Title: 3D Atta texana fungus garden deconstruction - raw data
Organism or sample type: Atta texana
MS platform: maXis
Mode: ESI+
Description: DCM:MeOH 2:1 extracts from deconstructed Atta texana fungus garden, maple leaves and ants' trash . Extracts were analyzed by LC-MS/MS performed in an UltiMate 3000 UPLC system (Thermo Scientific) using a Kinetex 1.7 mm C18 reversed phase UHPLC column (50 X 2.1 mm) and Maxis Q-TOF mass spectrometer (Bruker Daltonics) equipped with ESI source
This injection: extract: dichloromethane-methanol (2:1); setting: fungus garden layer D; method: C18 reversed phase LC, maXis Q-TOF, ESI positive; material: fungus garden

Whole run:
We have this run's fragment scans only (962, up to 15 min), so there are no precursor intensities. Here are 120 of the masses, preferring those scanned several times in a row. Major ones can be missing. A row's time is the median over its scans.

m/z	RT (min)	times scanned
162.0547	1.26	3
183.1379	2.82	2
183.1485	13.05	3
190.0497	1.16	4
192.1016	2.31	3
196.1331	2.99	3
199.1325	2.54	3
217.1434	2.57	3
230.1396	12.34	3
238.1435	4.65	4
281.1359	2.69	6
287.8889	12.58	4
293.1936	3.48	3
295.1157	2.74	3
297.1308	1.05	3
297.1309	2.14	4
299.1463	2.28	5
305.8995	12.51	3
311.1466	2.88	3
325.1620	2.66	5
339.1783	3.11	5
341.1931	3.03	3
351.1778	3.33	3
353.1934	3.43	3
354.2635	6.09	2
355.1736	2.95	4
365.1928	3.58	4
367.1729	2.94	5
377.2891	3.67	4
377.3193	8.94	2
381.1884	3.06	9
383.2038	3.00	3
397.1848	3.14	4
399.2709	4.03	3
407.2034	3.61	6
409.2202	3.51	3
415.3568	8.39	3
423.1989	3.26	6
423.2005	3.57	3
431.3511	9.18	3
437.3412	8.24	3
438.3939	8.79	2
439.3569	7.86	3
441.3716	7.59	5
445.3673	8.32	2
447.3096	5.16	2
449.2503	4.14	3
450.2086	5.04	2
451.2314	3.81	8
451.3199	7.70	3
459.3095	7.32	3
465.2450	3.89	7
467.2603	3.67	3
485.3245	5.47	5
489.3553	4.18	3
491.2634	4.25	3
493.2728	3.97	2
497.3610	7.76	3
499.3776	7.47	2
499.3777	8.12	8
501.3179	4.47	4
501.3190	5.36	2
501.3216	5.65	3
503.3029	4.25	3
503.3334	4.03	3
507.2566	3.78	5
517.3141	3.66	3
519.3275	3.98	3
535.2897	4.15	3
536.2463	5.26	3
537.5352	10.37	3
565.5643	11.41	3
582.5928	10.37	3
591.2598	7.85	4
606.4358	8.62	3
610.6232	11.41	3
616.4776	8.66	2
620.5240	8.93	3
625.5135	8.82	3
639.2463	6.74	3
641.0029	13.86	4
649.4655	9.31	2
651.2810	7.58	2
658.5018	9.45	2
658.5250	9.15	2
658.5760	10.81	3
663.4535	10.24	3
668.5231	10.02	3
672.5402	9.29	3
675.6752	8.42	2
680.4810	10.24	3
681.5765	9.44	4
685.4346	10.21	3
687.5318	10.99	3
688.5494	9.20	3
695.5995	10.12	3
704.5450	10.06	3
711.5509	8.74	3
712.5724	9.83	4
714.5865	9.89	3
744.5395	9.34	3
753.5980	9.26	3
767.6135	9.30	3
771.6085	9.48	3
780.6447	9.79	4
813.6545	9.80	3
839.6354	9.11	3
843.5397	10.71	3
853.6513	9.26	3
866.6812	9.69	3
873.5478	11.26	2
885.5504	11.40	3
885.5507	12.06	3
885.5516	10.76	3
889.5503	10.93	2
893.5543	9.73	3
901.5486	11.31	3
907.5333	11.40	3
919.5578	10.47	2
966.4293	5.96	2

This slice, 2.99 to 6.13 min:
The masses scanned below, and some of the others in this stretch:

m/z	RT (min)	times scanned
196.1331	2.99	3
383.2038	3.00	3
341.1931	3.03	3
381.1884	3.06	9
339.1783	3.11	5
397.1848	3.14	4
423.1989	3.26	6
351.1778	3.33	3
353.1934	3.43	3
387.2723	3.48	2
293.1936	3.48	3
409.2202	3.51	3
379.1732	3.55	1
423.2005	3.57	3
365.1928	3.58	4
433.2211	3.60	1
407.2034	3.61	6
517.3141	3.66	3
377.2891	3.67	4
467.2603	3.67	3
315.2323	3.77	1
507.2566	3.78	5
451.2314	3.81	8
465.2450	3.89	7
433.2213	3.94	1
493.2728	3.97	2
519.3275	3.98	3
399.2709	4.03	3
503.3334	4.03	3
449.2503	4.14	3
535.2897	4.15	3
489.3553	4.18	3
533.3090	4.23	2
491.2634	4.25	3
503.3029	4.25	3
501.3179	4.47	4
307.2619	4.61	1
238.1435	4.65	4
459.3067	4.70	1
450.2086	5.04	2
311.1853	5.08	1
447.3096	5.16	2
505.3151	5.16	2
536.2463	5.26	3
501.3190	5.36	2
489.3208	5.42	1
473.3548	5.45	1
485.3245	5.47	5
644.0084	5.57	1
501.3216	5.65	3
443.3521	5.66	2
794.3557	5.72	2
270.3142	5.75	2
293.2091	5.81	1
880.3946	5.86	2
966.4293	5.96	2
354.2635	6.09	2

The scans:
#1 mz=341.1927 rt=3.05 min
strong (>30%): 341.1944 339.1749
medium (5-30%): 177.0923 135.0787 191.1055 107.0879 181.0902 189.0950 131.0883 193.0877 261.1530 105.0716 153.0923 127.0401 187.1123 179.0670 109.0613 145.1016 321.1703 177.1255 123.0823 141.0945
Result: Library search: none. No formula scored well. By mass alone: 145.1016 C11H13+.

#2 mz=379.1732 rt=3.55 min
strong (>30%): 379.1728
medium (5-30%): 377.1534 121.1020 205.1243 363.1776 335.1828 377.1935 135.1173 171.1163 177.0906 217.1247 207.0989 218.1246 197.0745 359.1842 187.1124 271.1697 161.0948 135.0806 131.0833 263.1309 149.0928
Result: Composition C20H27O7+; not identified further. A better scan would help confirm this.

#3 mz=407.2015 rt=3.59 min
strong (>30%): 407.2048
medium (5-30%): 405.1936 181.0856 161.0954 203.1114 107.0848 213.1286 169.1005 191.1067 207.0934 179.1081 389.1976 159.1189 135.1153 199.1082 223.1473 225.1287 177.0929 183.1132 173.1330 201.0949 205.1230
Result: Tentative composition C20H32NaO7+. A better scan would help confirm this.

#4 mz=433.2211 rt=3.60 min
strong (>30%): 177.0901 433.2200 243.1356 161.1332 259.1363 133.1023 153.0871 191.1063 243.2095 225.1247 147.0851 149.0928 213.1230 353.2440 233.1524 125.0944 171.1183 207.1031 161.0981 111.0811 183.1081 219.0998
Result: Composition C24H33O7+; not identified further. A better scan would help confirm this.

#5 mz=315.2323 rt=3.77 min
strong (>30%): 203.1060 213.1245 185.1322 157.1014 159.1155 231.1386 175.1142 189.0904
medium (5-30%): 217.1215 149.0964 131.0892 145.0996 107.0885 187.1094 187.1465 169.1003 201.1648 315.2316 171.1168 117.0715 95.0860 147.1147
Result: Composition C21H31O2+; not identified further.

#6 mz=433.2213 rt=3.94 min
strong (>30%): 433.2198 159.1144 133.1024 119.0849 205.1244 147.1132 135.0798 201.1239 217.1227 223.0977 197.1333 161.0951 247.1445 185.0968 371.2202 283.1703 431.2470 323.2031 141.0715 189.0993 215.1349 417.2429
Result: Composition C24H33O7+; not identified further. Much of the strong signal is not assigned to this ion.

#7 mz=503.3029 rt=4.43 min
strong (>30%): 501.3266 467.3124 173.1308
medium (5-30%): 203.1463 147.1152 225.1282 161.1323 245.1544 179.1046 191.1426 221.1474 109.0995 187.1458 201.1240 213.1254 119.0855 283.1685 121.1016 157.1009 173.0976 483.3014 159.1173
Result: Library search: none. No formula scored well. By mass alone: 161.1323 C12H17+, 159.1173 C12H15+, 157.1009 C12H13+, 121.1016 C9H13+, 119.0855 C9H11+.

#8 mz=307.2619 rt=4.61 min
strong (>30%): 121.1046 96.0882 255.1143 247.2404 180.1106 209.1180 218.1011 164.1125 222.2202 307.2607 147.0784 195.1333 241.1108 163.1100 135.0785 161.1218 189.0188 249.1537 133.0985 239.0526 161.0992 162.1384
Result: Composition C20H35O2+; not identified further. A better scan would help confirm this. Much of the strong signal is not assigned to this ion.

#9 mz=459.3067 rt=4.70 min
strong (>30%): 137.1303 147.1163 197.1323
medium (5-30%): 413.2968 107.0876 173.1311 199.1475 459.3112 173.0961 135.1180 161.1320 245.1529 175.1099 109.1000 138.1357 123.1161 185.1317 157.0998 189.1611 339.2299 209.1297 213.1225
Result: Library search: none. Tentative formulas, best first: C26H44NaO5+ 0.09. By mass alone: 161.1320 C12H17+, 147.1163 C11H15+, 123.1161 C9H15+.

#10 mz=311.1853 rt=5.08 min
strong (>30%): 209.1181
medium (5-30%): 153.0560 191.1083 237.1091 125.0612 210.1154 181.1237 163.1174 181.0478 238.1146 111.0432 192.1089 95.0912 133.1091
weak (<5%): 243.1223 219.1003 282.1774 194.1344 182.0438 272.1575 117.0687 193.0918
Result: Tentative composition C17H27O5+. A better scan would help confirm this.
Fragment ions: 111.0432 = C6H7O2+ | 209.1181 = C12H17O3+ | 243.1223 = C12H19O5+ (loss of C5H8)

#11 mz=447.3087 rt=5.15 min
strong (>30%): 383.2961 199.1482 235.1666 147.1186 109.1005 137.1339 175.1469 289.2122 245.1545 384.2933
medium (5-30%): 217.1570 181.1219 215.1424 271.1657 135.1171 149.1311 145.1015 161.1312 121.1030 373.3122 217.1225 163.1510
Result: Composition C27H43O5+; not identified further. A better scan would help confirm this.

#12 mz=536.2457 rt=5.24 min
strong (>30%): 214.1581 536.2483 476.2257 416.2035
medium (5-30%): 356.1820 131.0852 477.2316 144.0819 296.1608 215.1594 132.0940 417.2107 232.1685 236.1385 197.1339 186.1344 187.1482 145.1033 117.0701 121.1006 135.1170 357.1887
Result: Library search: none. No formula scored well. Losses from the precursor: C2H4O2 to 476.2257, C6H12O6 to 356.1820. By mass alone: 135.1170 C10H15+, 131.0852 C10H11+, 121.1006 C9H13+, 117.0701 C9H9+.

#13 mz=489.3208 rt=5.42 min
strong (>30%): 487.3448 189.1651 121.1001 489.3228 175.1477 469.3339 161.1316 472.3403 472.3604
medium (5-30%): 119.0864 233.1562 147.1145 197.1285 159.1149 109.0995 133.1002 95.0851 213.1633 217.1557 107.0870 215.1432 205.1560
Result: Tentative composition C29H45O6+.

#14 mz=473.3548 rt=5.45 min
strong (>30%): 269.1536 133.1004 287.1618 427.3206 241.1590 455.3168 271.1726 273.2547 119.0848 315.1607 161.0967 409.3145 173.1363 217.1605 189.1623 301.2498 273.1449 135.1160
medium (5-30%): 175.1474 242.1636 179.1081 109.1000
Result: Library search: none. No formula scored well. By mass alone: 135.1160 C10H15+, 133.1004 C10H13+, 119.0848 C9H11+.

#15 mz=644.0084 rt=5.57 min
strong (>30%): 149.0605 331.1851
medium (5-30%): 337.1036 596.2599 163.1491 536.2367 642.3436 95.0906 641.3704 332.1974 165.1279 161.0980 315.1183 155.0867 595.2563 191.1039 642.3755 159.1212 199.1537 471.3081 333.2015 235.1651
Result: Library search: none. No formula scored well. By mass alone: 165.1279 C11H17O+.

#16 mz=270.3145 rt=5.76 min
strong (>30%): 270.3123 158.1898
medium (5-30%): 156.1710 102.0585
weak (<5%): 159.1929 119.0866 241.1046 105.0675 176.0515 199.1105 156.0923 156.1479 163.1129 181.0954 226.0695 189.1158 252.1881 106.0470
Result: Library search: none. Tentative formulas, best first: C18H40N+ 0.13. By mass alone: 158.1898 C10H24N+.

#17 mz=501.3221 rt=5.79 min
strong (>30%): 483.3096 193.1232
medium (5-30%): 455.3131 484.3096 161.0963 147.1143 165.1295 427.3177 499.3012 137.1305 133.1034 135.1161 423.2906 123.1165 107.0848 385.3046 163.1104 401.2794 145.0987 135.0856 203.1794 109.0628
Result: Tentative composition C30H45O6+.
Fragment ions: 107.0848 = C8H11+ | 123.1165 = C9H15+ | 135.1161 = C10H15+ | 161.0963 = C11H13O+ | 203.1794 = C15H23+ | 423.2906 = C28H39O3+ (loss of C2H6O3) | 455.3131 = C29H43O4+ (loss of CH2O2) | 483.3096 = C30H43O5+ (loss of H2O)

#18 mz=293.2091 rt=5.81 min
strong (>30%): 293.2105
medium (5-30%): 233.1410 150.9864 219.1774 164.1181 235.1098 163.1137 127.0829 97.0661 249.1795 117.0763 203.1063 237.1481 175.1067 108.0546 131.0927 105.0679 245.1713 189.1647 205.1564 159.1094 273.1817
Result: Tentative composition C18H29O3+. A better scan would help confirm this.

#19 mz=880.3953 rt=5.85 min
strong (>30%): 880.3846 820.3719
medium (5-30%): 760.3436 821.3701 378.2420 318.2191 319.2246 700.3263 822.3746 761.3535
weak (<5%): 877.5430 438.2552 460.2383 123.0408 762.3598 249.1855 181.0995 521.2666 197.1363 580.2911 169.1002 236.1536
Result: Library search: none. No formula scored well. Losses from the precursor: C2H4O2 to 820.3719. By mass alone: 169.1002 C13H13+.

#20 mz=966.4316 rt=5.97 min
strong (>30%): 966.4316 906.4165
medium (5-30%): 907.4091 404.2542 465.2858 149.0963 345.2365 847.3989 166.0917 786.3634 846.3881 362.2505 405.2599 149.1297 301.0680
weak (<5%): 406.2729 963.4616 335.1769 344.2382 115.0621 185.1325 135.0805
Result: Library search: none. No formula scored well. By mass alone: 149.0963 C10H13O+, 135.0805 C9H11O+.

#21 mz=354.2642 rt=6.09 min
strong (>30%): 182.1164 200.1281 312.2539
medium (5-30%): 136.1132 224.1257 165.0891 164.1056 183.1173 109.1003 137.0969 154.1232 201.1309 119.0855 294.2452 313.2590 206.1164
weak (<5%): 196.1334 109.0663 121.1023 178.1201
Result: Composition C20H36NO4+; not identified further. A better scan would help confirm this.

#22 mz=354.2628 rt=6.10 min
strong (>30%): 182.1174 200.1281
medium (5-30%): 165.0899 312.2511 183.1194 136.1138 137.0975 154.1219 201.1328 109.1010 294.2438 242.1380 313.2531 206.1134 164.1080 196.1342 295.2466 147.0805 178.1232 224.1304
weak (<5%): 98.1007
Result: Composition C20H36NO4+; not identified further. A better scan would help confirm this.
Fragment ions: 109.1010 = C8H13+ | 147.0805 = C10H11O+ | 154.1219 = C9H16NO+ | 165.0899 = C10H13O2+ | 178.1232 = C11H16NO+ | 182.1174 = C10H16NO2+ | 200.1281 = C10H18NO3+ | 242.1380 = C12H20NO4+ | 294.2438 = C18H32NO2+ (loss of C2H4O2)

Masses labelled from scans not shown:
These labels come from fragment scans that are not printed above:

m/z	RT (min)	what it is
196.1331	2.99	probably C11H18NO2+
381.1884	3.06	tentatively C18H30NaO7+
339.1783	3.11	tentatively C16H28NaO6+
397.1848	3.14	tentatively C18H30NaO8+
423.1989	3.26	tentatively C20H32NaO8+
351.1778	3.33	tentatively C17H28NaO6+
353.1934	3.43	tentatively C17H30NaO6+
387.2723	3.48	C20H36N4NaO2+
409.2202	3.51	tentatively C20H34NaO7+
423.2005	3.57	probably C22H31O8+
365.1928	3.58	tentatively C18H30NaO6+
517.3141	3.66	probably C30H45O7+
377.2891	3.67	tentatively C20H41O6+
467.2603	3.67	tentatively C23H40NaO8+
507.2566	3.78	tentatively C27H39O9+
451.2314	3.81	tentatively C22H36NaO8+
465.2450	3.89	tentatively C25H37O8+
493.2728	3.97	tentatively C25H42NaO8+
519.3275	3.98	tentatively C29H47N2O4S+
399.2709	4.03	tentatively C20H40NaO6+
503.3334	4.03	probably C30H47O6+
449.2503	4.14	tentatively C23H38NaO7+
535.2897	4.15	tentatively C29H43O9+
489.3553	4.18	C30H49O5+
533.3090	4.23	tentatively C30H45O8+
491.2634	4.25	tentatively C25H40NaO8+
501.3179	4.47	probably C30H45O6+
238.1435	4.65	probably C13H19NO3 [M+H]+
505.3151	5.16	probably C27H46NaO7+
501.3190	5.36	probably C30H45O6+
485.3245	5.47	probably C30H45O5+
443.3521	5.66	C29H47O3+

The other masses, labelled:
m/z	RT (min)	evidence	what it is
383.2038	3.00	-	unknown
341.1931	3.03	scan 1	unknown
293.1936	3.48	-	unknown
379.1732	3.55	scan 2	probably C20H27O7+
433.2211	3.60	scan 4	probably C24H33O7+
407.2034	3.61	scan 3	tentatively C20H32NaO7+
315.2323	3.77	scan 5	probably C21H31O2+
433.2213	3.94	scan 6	probably C24H33O7+ (the spectrum may be mixed)
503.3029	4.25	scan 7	unknown
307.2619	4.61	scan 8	probably C20H35O2+ (the spectrum may be mixed)
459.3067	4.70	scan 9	unknown
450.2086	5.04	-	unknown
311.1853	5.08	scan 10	tentatively C17H27O5+
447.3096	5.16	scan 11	probably C27H43O5+
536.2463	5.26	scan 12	unknown
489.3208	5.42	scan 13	tentatively C29H45O6+
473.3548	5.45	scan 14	unknown
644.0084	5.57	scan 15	unknown
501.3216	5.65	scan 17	tentatively C30H45O6+
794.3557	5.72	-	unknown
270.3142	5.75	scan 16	unknown
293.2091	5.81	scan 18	tentatively C18H29O3+
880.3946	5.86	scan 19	unknown
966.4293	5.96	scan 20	unknown
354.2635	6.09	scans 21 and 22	probably C20H36NO4+